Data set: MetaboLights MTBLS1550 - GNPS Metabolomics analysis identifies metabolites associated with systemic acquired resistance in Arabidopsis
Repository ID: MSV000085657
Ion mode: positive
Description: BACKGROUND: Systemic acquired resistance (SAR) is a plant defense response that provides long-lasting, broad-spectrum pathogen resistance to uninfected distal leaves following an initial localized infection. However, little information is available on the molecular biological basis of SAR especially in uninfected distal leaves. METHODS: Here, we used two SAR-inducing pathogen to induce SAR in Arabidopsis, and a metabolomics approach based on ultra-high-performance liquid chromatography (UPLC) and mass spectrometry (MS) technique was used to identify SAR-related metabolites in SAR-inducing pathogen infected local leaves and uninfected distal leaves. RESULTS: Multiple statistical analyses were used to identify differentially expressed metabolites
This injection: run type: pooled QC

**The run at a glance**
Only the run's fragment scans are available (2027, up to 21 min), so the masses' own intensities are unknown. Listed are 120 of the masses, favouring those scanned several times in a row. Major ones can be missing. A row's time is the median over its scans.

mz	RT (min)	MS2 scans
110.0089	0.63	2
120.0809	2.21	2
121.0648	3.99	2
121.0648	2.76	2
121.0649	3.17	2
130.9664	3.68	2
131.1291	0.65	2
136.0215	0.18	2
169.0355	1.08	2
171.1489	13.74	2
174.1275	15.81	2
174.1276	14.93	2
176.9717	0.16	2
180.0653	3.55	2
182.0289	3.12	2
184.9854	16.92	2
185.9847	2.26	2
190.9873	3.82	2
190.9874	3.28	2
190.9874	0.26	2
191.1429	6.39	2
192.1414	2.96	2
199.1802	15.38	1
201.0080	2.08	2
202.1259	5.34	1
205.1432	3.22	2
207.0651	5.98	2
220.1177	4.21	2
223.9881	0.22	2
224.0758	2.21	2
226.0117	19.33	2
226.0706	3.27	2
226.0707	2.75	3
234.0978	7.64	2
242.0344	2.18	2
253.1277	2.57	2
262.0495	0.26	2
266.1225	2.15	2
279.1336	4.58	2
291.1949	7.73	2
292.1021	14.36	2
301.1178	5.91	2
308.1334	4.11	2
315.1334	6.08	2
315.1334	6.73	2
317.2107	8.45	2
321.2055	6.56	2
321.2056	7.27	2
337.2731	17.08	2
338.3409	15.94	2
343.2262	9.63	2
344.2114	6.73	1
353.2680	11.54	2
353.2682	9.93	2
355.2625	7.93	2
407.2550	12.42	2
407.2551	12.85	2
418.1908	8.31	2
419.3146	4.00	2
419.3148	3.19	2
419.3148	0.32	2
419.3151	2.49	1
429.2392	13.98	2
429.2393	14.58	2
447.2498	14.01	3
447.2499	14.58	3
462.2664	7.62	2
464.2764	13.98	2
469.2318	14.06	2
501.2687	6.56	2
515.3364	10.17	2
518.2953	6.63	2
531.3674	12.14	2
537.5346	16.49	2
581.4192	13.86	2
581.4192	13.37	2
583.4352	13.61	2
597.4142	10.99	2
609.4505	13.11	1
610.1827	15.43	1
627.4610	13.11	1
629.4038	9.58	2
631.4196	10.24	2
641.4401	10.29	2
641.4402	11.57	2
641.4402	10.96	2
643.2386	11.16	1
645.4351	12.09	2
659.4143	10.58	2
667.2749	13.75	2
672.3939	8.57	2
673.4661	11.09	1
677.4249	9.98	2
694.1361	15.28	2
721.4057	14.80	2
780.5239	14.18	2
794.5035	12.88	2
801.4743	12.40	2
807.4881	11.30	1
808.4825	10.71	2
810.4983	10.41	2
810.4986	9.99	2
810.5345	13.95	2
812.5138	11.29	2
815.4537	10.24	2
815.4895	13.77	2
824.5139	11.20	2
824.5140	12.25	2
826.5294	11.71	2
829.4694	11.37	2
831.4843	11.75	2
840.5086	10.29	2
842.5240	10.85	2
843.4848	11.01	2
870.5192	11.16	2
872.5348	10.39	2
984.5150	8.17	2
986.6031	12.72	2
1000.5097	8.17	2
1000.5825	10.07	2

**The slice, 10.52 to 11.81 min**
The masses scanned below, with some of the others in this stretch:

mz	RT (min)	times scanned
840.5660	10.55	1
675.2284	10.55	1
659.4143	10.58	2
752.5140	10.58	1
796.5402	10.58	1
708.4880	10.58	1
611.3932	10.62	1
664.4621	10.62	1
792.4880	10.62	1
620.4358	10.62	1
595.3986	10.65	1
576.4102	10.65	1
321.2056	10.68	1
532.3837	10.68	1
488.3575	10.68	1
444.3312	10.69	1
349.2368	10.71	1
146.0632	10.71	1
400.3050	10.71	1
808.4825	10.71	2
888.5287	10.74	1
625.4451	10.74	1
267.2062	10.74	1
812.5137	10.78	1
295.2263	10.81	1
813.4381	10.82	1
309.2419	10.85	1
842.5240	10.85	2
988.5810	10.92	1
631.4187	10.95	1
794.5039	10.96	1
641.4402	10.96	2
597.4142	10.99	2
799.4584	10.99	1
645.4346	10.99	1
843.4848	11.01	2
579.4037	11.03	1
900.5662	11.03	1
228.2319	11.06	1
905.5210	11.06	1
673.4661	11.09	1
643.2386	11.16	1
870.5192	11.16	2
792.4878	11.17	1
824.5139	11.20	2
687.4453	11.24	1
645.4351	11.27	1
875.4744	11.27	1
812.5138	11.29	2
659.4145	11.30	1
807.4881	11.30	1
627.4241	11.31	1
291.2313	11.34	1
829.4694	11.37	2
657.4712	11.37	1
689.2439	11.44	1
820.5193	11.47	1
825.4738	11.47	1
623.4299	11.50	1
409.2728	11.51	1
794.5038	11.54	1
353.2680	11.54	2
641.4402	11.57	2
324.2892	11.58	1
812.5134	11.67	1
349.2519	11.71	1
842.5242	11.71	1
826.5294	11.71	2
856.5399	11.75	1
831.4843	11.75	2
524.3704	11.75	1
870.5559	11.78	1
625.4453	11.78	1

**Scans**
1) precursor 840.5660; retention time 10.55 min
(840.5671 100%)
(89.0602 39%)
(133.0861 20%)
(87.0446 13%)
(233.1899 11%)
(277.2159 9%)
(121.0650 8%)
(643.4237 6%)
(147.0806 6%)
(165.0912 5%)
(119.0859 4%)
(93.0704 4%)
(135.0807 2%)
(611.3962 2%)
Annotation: Ion C42H82NO15+, likely [M+NH4]+ of C42H78O15; structure open. Estimated probability 0.71.
Peaks:
87.0446 = C4H7O2+
89.0602 = C4H9O2+
93.0704 = C7H9+
119.0859 = C9H11+
121.0650 = C8H9O+
133.0861 = C6H13O3+
135.0807 = C9H11O+
147.0806 = C10H11O+
165.0912 = C10H13O2+
233.1899 = C16H25O+
277.2159 = C18H29O2+
840.5671 = C42H82NO15+ (precursor)

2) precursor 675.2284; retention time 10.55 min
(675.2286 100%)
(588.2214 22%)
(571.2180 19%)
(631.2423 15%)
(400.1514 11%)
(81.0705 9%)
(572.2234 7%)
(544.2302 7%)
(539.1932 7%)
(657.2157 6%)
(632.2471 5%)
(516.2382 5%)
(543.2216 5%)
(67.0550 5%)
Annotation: Precursor loses CO2 to 631.2423. Small ions: 81.0705 C6H9+. Formula candidates: C34H35N4O11+ 0.37.

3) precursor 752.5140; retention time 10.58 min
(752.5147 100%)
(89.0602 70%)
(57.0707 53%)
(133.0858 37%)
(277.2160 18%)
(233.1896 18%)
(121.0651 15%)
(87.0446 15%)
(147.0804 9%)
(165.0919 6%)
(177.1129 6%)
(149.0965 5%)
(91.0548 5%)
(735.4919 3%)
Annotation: Likely CC(C)(C)CC(C)(C)c1ccc(OCCOCCOCCOCCOCCOCCOCCOCCOCCOCCOCCOCCO)cc1 (C38H70O13, [M+NH4]+). Estimated probability 0.75.
Ranked candidates for C38H70O13 [M+NH4]+:
CC(C)(C)CC(C)(C)c1ccc(OCCOCCOCCOCCOCCOCCOCCOCCOCCOCCOCCOCCO)cc1: 0.75
CCCCCCCCc1ccc(OCCOCCOCCOCCOCCOCCOCCOCCOCCOCCOCCOCCO)cc1: 0.04
none of these: 0.21
Peaks:
57.0707 = C4H9+
87.0446 = C4H7O2+
89.0602 = C4H9O2+
91.0548 = C7H7+
121.0651 = C8H9O+
133.0858 = C6H13O3+
147.0804 = C10H11O+
149.0965 = C10H13O+
165.0919 = C10H13O2+
177.1129 = C8H17O4+
233.1896 = C16H25O+
277.2160 = C18H29O2+
735.4919 = C38H71O13+ (loss of NH3)
752.5147 = C38H74NO13+ (precursor)

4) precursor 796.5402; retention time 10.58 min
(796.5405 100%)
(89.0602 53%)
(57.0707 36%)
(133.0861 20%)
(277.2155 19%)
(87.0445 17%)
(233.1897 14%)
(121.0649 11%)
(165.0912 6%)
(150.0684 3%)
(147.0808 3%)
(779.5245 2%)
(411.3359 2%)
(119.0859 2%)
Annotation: Ion C40H78NO14+, likely [M+NH4]+ of C40H74O14; structure open. Estimated probability 0.96. Likely class: Benzene and substituted derivatives.
Ranked candidates for C40H74O14 [M+NH4]+:
Triton X-100.13, CC(C)(C)CC(C)(C)c1ccc(OCCOCCOCCOCCOCCOCCOCCOCCOCCOCCOCCOCCOCCO)cc1: 0.48
CCCCCCCCc1ccc(OCCOCCOCCOCCOCCOCCOCCOCCOCCOCCOCCOCCOCCO)cc1: 0.15
none of these: 0.37
Peaks:
57.0707 = C4H9+
87.0445 = C4H7O2+
89.0602 = C4H9O2+
119.0859 = C9H11+
121.0649 = C8H9O+
133.0861 = C6H13O3+
147.0808 = C10H11O+
165.0912 = C10H13O2+
233.1897 = C16H25O+
796.5405 = C40H78NO14+ (precursor)

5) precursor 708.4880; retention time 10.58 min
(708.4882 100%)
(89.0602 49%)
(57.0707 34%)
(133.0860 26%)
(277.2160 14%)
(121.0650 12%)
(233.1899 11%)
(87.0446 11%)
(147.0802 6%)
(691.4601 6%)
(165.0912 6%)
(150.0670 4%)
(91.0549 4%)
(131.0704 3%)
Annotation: Likely Octoxynol-11, CC(C)(C)CC(C)(C)c1ccc(OCCOCCOCCOCCOCCOCCOCCOCCOCCOCCOCCO)cc1 (C36H66O12, [M+NH4]+). Estimated probability 0.75. Likely class: Benzene and substituted derivatives.
Ranked candidates for C36H66O12 [M+NH4]+:
Octoxynol-11, CC(C)(C)CC(C)(C)c1ccc(OCCOCCOCCOCCOCCOCCOCCOCCOCCOCCOCCO)cc1: 0.75
CCCCCCCCc1ccc(OCCOCCOCCOCCOCCOCCOCCOCCOCCOCCOCCO)cc1: 0.03
none of these: 0.22
Peaks:
57.0707 = C4H9+
87.0446 = C4H7O2+
89.0602 = C4H9O2+
91.0549 = C7H7+
121.0650 = C8H9O+
131.0704 = C6H11O3+
133.0860 = C6H13O3+
147.0802 = C10H11O+
165.0912 = C10H13O2+
233.1899 = C16H25O+
277.2160 = C18H29O2+
708.4882 = C36H70NO12+ (precursor)

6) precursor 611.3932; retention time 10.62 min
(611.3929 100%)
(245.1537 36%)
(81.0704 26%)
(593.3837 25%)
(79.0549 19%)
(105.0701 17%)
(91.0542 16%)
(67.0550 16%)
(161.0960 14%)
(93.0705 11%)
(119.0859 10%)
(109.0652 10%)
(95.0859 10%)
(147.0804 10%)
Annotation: Tentative composition C37H55O7+. Estimated probability 0.54.
Peaks:
67.0550 = C5H7+
79.0549 = C6H7+
81.0704 = C6H9+
91.0542 = C7H7+
93.0705 = C7H9+
95.0859 = C7H11+
105.0701 = C8H9+
109.0652 = C7H9O+
119.0859 = C9H11+
147.0804 = C10H11O+
161.0960 = C11H13O+
245.1537 = C16H21O2+
593.3837 = C37H53O6+ (loss of H2O)
611.3929 = C37H55O7+ (precursor)

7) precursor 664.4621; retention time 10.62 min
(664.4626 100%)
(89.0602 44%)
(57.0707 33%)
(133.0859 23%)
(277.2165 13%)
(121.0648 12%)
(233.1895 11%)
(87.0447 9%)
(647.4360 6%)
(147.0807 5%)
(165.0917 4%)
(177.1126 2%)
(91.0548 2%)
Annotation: Ion C34H66NO11+, likely [M+NH4]+ of C34H62O11; structure open. Estimated probability 0.98.
Ranked candidates for C34H62O11 [M+NH4]+:
Oxtoxynol-10, CC(C)(C)CC(C)(C)c1ccc(OCCOCCOCCOCCOCCOCCOCCOCCOCCOCCO)cc1: 0.48
CCCCCCCCc1ccc(OCCOCCOCCOCCOCCOCCOCCOCCOCCOCCO)cc1: 0.10
none of these: 0.42
Peaks:
57.0707 = C4H9+
87.0447 = C4H7O2+
89.0602 = C4H9O2+
91.0548 = C7H7+
121.0648 = C8H9O+
133.0859 = C6H13O3+
147.0807 = C10H11O+
165.0917 = C10H13O2+
177.1126 = C8H17O4+
277.2165 = C18H29O2+
647.4360 = C34H63O11+ (loss of NH3)
664.4626 = C34H66NO11+ (precursor)

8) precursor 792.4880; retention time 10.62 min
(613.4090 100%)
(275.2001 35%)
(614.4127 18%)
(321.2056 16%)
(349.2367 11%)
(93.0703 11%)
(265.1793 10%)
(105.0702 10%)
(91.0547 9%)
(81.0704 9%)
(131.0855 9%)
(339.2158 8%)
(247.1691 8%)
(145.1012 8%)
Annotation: Tentative composition C43H70NO12+.

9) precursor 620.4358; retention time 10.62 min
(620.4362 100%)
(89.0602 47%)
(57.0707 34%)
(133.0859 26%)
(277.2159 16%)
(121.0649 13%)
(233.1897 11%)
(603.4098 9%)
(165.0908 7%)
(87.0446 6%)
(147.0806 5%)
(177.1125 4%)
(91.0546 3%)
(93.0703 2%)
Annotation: Ion C32H62NO10+, likely [M+NH4]+ of C32H58O10; structure open. Estimated probability 0.98.
Ranked candidates for C32H58O10 [M+NH4]+:
Igepal CA, CC(C)(C)CC(C)(C)c1ccc(OCCOCCOCCOCCOCCOCCOCCOCCOCCO)cc1: 0.48
CCCCCCCCc1ccc(OCCOCCOCCOCCOCCOCCOCCOCCOCCO)cc1: 0.10
none of these: 0.42
Peaks:
57.0707 = C4H9+
87.0446 = C4H7O2+
89.0602 = C4H9O2+
91.0546 = C7H7+
93.0703 = C7H9+
121.0649 = C8H9O+
133.0859 = C6H13O3+
147.0806 = C10H11O+
165.0908 = C10H13O2+
177.1125 = C8H17O4+
233.1897 = C16H25O+
277.2159 = C18H29O2+
603.4098 = C32H59O10+ (loss of NH3)
620.4362 = C32H62NO10+ (precursor)

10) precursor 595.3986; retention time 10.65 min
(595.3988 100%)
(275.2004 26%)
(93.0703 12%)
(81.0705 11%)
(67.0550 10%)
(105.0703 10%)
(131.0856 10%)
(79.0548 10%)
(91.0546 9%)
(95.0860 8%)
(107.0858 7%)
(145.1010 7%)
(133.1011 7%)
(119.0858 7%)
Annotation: Formula candidates: C37H55O6+ 0.79. Under C37H55O6+: assigned ions: 275.2004 C18H27O2+, 145.1010 C11H13+, 133.1011 C10H13+, 131.0856 C10H11+, 119.0858 C9H11+, 107.0858 C8H11+, 105.0703 C8H9+, 95.0860 C7H11+, 93.0703 C7H9+, 91.0546 C7H7+, 81.0705 C6H9+, 79.0548 C6H7+, 67.0550 C5H7+. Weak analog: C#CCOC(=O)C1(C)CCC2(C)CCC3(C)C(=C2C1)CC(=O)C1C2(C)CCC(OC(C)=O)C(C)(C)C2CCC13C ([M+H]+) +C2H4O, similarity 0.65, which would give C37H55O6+.

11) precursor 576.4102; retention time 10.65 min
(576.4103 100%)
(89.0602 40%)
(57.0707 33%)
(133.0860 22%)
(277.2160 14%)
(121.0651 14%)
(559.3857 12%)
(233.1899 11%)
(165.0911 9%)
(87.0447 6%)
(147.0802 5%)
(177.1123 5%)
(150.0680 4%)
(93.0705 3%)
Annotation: [M+NH4]+ of C30H54O9; best candidate, uncertain: Anapoe-X-114, CC(C)(C)CC(C)(C)c1ccc(OCCOCCOCCOCCOCCOCCOCCOCCO)cc1. Estimated probability 0.53.
Ranked candidates for C30H54O9 [M+NH4]+:
Anapoe-X-114, CC(C)(C)CC(C)(C)c1ccc(OCCOCCOCCOCCOCCOCCOCCOCCO)cc1: 0.53
CCCCCCCCc1ccc(OCCOCCOCCOCCOCCOCCOCCOCCO)cc1: 0.11
none of these: 0.36
Peaks:
57.0707 = C4H9+
87.0447 = C4H7O2+
89.0602 = C4H9O2+
93.0705 = C7H9+
121.0651 = C8H9O+
133.0860 = C6H13O3+
147.0802 = C10H11O+
165.0911 = C10H13O2+
177.1123 = C8H17O4+
233.1899 = C16H25O+
277.2160 = C18H29O2+
559.3857 = C30H55O9+ (loss of NH3)
576.4103 = C30H58NO9+ (precursor)

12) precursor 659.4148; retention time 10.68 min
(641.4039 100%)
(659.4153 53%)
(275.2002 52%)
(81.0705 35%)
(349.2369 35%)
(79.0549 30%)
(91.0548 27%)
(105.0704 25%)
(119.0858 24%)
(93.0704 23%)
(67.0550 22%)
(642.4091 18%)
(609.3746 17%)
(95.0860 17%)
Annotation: Ion formula C38H59O9+; adduct and structure open. Estimated probability 0.98.
Peaks:
67.0550 = C5H7+
79.0549 = C6H7+
81.0705 = C6H9+
91.0548 = C7H7+
93.0704 = C7H9+
95.0860 = C7H11+
105.0704 = C8H9+
119.0858 = C9H11+
349.2369 = C21H33O4+
659.4153 = C38H59O9+ (precursor)

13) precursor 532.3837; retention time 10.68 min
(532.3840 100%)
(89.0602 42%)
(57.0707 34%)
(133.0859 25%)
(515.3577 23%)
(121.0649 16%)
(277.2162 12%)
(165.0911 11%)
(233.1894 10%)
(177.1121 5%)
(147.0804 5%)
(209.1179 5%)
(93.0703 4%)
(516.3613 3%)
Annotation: Likely CC(C)(C)CC(C)(C)c1ccc(OCCOCCOCCOCCOCCOCCOCCO)cc1 (C28H50O8, [M+NH4]+). Estimated probability 0.77. Likely class: Benzene and substituted derivatives.
Ranked candidates for C28H50O8 [M+NH4]+:
CC(C)(C)CC(C)(C)c1ccc(OCCOCCOCCOCCOCCOCCOCCO)cc1: 0.77
none of these: 0.23
Peaks:
57.0707 = C4H9+
93.0703 = C7H9+
121.0649 = C8H9O+
147.0804 = C10H11O+
165.0911 = C10H13O2+
209.1179 = C12H17O3+
277.2162 = C18H29O2+
515.3577 = C28H51O8+ (loss of NH3)
532.3840 = C28H54NO8+ (precursor)

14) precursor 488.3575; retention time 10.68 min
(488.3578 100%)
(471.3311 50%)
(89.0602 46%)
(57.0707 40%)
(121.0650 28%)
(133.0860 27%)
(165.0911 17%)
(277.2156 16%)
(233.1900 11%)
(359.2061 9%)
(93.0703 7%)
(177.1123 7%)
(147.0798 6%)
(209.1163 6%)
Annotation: Likely CC(C)(C)CC(C)(C)c1ccc(OCCOCCOCCOCCOCCOCCO)cc1 (C26H46O7, [M+NH4]+). Estimated probability 0.78. Likely class: Benzene and substituted derivatives.
Ranked candidates for C26H46O7 [M+NH4]+:
CC(C)(C)CC(C)(C)c1ccc(OCCOCCOCCOCCOCCOCCO)cc1: 0.78
none of these: 0.22
Peaks:
57.0707 = C4H9+
93.0703 = C7H9+
121.0650 = C8H9O+
147.0798 = C10H11O+
165.0911 = C10H13O2+
233.1900 = C16H25O+
359.2061 = C18H31O7+
471.3311 = C26H47O7+ (loss of NH3)
488.3578 = C26H50NO7+ (precursor)

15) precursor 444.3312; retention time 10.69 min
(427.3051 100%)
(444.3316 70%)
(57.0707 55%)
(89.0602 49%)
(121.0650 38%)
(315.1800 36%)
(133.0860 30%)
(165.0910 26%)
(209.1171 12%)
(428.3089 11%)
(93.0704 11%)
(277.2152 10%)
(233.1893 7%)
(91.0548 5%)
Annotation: Likely CC(C)(C)CC(C)(C)c1ccc(OCCOCCOCCOCCOCCO)cc1 (C24H42O6, [M+NH4]+). Estimated probability 0.76. Likely class: Benzene and substituted derivatives.
Ranked candidates for C24H42O6 [M+NH4]+:
CC(C)(C)CC(C)(C)c1ccc(OCCOCCOCCOCCOCCO)cc1: 0.76
none of these: 0.24
Peaks:
57.0707 = C4H9+
91.0548 = C7H7+
93.0704 = C7H9+
121.0650 = C8H9O+
165.0910 = C10H13O2+
209.1171 = C12H17O3+
315.1800 = C16H27O6+
427.3051 = C24H43O6+ (loss of NH3)
444.3316 = C24H46NO6+ (precursor)

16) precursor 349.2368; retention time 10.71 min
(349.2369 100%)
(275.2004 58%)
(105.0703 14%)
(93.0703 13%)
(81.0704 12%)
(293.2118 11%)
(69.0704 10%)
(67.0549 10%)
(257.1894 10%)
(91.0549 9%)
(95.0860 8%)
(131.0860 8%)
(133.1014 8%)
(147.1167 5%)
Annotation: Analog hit: FA 18:2;O3 | [M+H-2H2O]+ | delta +56.0262 | +C3H4O. That gives C21H33O4+. Treat the relationship as a lead only.
Peaks:
67.0549 = C5H7+
69.0704 = C5H9+
81.0704 = C6H9+
91.0549 = C7H7+
93.0703 = C7H9+
95.0860 = C7H11+
105.0703 = C8H9+
131.0860 = C10H11+
133.1014 = C10H13+
147.1167 = C11H15+
275.2004 = C18H27O2+ (loss of C3H6O2)
293.2118 = C18H29O3+ (loss of C3H4O)
349.2369 = C21H33O4+ (precursor)

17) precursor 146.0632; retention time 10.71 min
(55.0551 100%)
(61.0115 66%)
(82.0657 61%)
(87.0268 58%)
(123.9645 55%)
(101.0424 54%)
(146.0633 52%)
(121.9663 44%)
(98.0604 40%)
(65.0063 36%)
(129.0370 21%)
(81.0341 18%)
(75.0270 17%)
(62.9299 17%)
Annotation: [M+H]+ of C6H11NOS; best candidate, uncertain: 5-methylsulfinylpentyl nitrile, C[S+]([O-])CCCCC#N. Estimated probability 0.54.
Ranked candidates for C6H11NOS [M+H]+:
5-methylsulfinylpentyl nitrile, C[S+]([O-])CCCCC#N: 0.54
none of these: 0.46
Peaks:
55.0551 = C4H7+ (loss of C2H5NOS)
61.0115 = C2H5S+ (loss of C4H7NO)
65.0063 = CH5OS+ (loss of C5H7N)
75.0270 = C3H7S+ (loss of C3H5NO)
81.0341 = C5H5O+
82.0657 = C5H8N+ (loss of CH4OS)
87.0268 = C4H7S+ (loss of C2H5NO)
98.0604 = C5H8NO+ (loss of CH4S)
101.0424 = C5H9S+ (loss of CH3NO)
129.0370 = C6H9OS+ (loss of NH3)
146.0633 = C6H12NOS+ (precursor)

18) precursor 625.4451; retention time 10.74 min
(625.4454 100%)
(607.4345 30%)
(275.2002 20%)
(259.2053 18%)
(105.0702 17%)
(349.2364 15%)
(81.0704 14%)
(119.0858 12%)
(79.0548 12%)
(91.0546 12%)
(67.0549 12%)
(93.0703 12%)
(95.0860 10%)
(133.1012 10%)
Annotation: Tentative composition C39H61O6+. Estimated probability 0.81.
Peaks:
67.0549 = C5H7+
79.0548 = C6H7+
81.0704 = C6H9+
91.0546 = C7H7+
93.0703 = C7H9+
95.0860 = C7H11+
105.0702 = C8H9+
119.0858 = C9H11+
133.1012 = C10H13+
259.2053 = C18H27O+
275.2002 = C18H27O2+
625.4454 = C39H61O6+ (precursor)

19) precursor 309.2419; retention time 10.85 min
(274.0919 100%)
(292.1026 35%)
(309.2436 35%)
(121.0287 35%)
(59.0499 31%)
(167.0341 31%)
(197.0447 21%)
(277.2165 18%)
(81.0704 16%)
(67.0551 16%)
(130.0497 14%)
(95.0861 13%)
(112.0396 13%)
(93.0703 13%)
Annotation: Precursor loses CH4O to 277.2165. Small ions: 95.0861 C7H11+, 93.0703 C7H9+, 81.0704 C6H9+.

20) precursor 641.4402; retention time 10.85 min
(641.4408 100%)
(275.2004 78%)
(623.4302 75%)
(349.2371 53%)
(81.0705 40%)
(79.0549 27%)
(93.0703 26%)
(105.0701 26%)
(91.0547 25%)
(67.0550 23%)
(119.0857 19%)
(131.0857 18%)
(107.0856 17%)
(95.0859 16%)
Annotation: Tentative composition C39H61O7+. Estimated probability 0.72.
Peaks:
67.0550 = C5H7+
79.0549 = C6H7+
81.0705 = C6H9+
91.0547 = C7H7+
93.0703 = C7H9+
95.0859 = C7H11+
105.0701 = C8H9+
107.0856 = C8H11+
119.0857 = C9H11+
131.0857 = C10H11+
275.2004 = C18H27O2+
349.2371 = C21H33O4+
623.4302 = C39H59O6+ (loss of H2O)
641.4408 = C39H61O7+ (precursor)

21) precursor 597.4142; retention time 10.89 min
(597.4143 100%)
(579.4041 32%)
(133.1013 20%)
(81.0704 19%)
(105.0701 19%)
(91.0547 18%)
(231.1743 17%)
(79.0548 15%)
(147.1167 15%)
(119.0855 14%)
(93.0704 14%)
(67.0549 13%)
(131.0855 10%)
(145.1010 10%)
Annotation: Precursor ion composition C37H57O6+; no structure assigned.
Peaks:
67.0549 = C5H7+
79.0548 = C6H7+
81.0704 = C6H9+
91.0547 = C7H7+
93.0704 = C7H9+
105.0701 = C8H9+
119.0855 = C9H11+
131.0855 = C10H11+
133.1013 = C10H13+
145.1010 = C11H13+
147.1167 = C11H15+
231.1743 = C16H23O+
579.4041 = C37H55O5+ (loss of H2O)
597.4143 = C37H57O6+ (precursor)

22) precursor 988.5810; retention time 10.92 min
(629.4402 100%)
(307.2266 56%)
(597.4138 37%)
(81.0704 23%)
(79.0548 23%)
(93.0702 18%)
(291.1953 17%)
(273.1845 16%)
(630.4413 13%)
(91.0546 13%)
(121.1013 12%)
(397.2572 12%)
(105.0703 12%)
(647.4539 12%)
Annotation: Small ions: 121.1013 C9H13+, 105.0703 C8H9+, 93.0702 C7H9+, 91.0546 C7H7+, 81.0704 C6H9+, 79.0548 C6H7+.

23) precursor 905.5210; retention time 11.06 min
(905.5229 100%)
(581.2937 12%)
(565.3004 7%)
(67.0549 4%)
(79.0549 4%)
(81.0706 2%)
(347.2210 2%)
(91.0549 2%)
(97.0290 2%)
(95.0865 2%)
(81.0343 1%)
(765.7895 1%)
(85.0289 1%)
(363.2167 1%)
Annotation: Small ions: 97.0290 C5H5O2+, 91.0549 C7H7+, 85.0289 C4H5O2+, 81.0706 C6H9+, 79.0549 C6H7+, 67.0549 C5H7+.

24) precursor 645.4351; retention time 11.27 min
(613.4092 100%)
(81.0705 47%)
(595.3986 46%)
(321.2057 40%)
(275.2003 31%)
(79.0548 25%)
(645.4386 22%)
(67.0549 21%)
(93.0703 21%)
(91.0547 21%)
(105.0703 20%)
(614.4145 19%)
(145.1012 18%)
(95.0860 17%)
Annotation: Tentative composition C38H61O8+. Estimated probability 0.78.
Peaks:
67.0549 = C5H7+
79.0548 = C6H7+
81.0705 = C6H9+
91.0547 = C7H7+
93.0703 = C7H9+
95.0860 = C7H11+
105.0703 = C8H9+
145.1012 = C11H13+
275.2003 = C18H27O2+
321.2057 = C19H29O4+
595.3986 = C37H55O6+
613.4092 = C37H57O7+ (loss of CH4O)
645.4386 = C38H61O8+ (precursor)

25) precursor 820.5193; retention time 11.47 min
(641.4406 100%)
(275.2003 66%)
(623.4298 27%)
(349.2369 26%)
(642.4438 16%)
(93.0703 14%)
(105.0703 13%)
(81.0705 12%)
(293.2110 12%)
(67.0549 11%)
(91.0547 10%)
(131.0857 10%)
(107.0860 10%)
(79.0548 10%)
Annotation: Tentatively arabidopside B, CCC=CCC1C(=O)C=CC1CCCCCCCC(=O)OCC(COC1OC(CO)C(O)C(O)C1O)OC(=O)CCCCCCCC1C=CC(=O)C1CC=CCC or a related isomer (C45H70O12, [M+NH4]+). Estimated probability 0.52.
Ranked candidates for C45H70O12 [M+NH4]+:
arabidopside B, CCC=CCC1C(=O)C=CC1CCCCCCCC(=O)OCC(COC1OC(CO)C(O)C(O)C1O)OC(=O)CCCCCCCC1C=CC(=O)C1CC=CCC: 0.43
none of these: 0.57
Peaks:
67.0549 = C5H7+
79.0548 = C6H7+
81.0705 = C6H9+
91.0547 = C7H7+
93.0703 = C7H9+
105.0703 = C8H9+
107.0860 = C8H11+
131.0857 = C10H11+
275.2003 = C18H27O2+
293.2110 = C18H29O3+
641.4406 = C39H61O7+

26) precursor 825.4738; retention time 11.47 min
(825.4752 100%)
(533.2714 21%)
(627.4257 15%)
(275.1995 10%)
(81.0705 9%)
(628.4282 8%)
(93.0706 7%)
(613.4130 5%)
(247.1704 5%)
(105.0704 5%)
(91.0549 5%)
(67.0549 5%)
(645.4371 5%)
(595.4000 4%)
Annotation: Comes out with scan 25, and the two masses fit one molecule, C45H70O12, as [M+NH4]+ there and [M+Na]+ here. So this ion is probably C45H70NaO12+.
Peaks:
67.0549 = C5H7+
81.0705 = C6H9+
91.0549 = C7H7+
93.0706 = C7H9+
105.0704 = C8H9+
247.1704 = C16H23O2+
275.1995 = C16H28NaO2+
613.4130 = C37H57O7+
825.4752 = C45H70NaO12+ (precursor)

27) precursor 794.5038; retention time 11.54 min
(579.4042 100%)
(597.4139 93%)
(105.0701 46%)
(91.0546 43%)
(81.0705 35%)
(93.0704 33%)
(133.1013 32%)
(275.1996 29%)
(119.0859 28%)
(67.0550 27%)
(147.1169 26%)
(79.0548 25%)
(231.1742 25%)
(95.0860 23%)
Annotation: Small ions: 147.1169 C11H15+, 133.1013 C10H13+, 119.0859 C9H11+, 105.0701 C8H9+, 95.0860 C7H11+, 93.0704 C7H9+, 91.0546 C7H7+, 81.0705 C6H9+, 79.0548 C6H7+.

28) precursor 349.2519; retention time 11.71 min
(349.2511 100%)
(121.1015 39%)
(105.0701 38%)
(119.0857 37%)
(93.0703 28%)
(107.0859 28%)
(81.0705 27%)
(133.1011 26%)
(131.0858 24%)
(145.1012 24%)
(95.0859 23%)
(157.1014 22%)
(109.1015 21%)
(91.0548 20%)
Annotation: Formula candidates: C25H33O+ 0.84. Under C25H33O+: assigned ions: 157.1014 C12H13+, 145.1012 C11H13+, 133.1011 C10H13+, 131.0858 C10H11+, 121.1015 C9H13+, 119.0857 C9H11+, 109.1015 C8H13+, 107.0859 C8H11+, 105.0701 C8H9+, 95.0859 C7H11+, 93.0703 C7H9+, 91.0548 C7H7+, 81.0705 C6H9+.

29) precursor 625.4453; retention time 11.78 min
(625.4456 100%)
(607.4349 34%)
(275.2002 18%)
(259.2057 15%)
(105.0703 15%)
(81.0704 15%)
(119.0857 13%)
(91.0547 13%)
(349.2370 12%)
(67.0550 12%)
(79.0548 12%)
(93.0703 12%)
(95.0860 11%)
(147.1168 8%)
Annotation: Tentative composition C39H61O6+. Estimated probability 0.81.
Peaks:
67.0550 = C5H7+
79.0548 = C6H7+
81.0704 = C6H9+
91.0547 = C7H7+
93.0703 = C7H9+
95.0860 = C7H11+
105.0703 = C8H9+
119.0857 = C9H11+
147.1168 = C11H15+
259.2057 = C18H27O+
349.2370 = C21H33O4+
625.4456 = C39H61O6+ (precursor)

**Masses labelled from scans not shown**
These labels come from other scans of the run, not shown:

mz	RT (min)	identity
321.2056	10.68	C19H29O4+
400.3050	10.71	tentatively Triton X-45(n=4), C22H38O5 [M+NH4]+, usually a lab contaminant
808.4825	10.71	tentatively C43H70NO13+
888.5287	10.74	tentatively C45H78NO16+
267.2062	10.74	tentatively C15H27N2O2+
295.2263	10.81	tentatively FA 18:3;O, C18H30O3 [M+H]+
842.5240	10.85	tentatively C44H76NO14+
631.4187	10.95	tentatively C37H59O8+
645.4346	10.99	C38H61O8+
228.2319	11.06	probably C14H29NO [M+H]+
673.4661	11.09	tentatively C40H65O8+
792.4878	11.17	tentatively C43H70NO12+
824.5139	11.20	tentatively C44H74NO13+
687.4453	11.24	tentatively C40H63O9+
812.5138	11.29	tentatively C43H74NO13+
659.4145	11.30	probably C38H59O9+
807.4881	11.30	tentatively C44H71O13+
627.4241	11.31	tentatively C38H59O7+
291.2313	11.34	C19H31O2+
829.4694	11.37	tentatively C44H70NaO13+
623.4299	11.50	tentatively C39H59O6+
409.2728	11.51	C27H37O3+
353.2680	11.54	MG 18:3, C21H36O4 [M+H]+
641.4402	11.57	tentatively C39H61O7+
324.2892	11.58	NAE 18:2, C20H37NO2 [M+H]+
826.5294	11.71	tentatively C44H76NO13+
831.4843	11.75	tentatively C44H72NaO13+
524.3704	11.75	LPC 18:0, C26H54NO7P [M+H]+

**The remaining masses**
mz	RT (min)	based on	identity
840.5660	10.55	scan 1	probably C42H78O15 [M+NH4]+, in a PEG-type series, so probably a contaminant
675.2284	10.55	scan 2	no label
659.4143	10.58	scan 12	C38H59O9+
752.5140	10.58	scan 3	likely CC(C)(C)CC(C)(C)c1ccc(OCCOCCOCCOCCOCCOCCOCCOCCOCCOCCOCCOCCO)cc1, C38H70O13 [M+NH4]+, usually a lab contaminant
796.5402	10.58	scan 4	probably C40H74O14 [M+NH4]+, in a PEG-type series, so probably a contaminant
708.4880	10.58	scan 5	likely Octoxynol-11, C36H66O12 [M+NH4]+, usually a lab contaminant
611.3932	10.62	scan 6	tentatively C37H55O7+
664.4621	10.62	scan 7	probably C34H62O11 [M+NH4]+, in a PEG-type series, so probably a contaminant
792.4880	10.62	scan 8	tentatively C43H70NO12+
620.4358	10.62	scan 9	probably C32H58O10 [M+NH4]+, in a PEG-type series, so probably a contaminant
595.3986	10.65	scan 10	no label
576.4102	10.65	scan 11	tentatively Anapoe-X-114, C30H54O9 [M+NH4]+, usually a lab contaminant
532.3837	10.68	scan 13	likely CC(C)(C)CC(C)(C)c1ccc(OCCOCCOCCOCCOCCOCCOCCO)cc1, C28H50O8 [M+NH4]+, usually a lab contaminant
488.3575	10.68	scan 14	likely CC(C)(C)CC(C)(C)c1ccc(OCCOCCOCCOCCOCCOCCO)cc1, C26H46O7 [M+NH4]+, usually a lab contaminant
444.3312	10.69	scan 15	likely CC(C)(C)CC(C)(C)c1ccc(OCCOCCOCCOCCOCCO)cc1, C24H42O6 [M+NH4]+, usually a lab contaminant
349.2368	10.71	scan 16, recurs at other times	C21H33O4+ (perhaps background, or a peak's tail)
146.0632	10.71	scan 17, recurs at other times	tentatively 5-methylsulfinylpentyl nitrile, C6H11NOS [M+H]+ (perhaps background, or a peak's tail)
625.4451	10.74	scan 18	tentatively C39H61O6+
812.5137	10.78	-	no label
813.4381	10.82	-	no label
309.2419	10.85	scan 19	no label
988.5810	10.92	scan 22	no label
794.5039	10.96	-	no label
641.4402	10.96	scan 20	tentatively C39H61O7+
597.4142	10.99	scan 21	C37H57O6+
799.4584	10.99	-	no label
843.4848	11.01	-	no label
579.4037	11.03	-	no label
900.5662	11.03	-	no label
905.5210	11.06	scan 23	no label
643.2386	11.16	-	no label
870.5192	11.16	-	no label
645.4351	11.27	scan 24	tentatively C38H61O8+
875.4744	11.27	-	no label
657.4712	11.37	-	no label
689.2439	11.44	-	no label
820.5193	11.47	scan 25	tentatively arabidopside B or an isomer, C45H70O12 [M+NH4]+
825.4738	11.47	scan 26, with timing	probably [M+Na]+ of the molecule that gives 820.5193 (tentatively arabidopside B or an isomer)
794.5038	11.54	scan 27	no label
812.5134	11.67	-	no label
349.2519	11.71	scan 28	no label
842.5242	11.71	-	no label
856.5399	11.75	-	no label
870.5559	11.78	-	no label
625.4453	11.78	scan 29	tentatively C39H61O6+

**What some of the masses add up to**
- At 11.47 min, 2 masses probably come from one molecule, tentatively arabidopside B or an isomer (C45H70O12): 820.5193 [M+NH4]+ and 825.4738 [M+Na]+.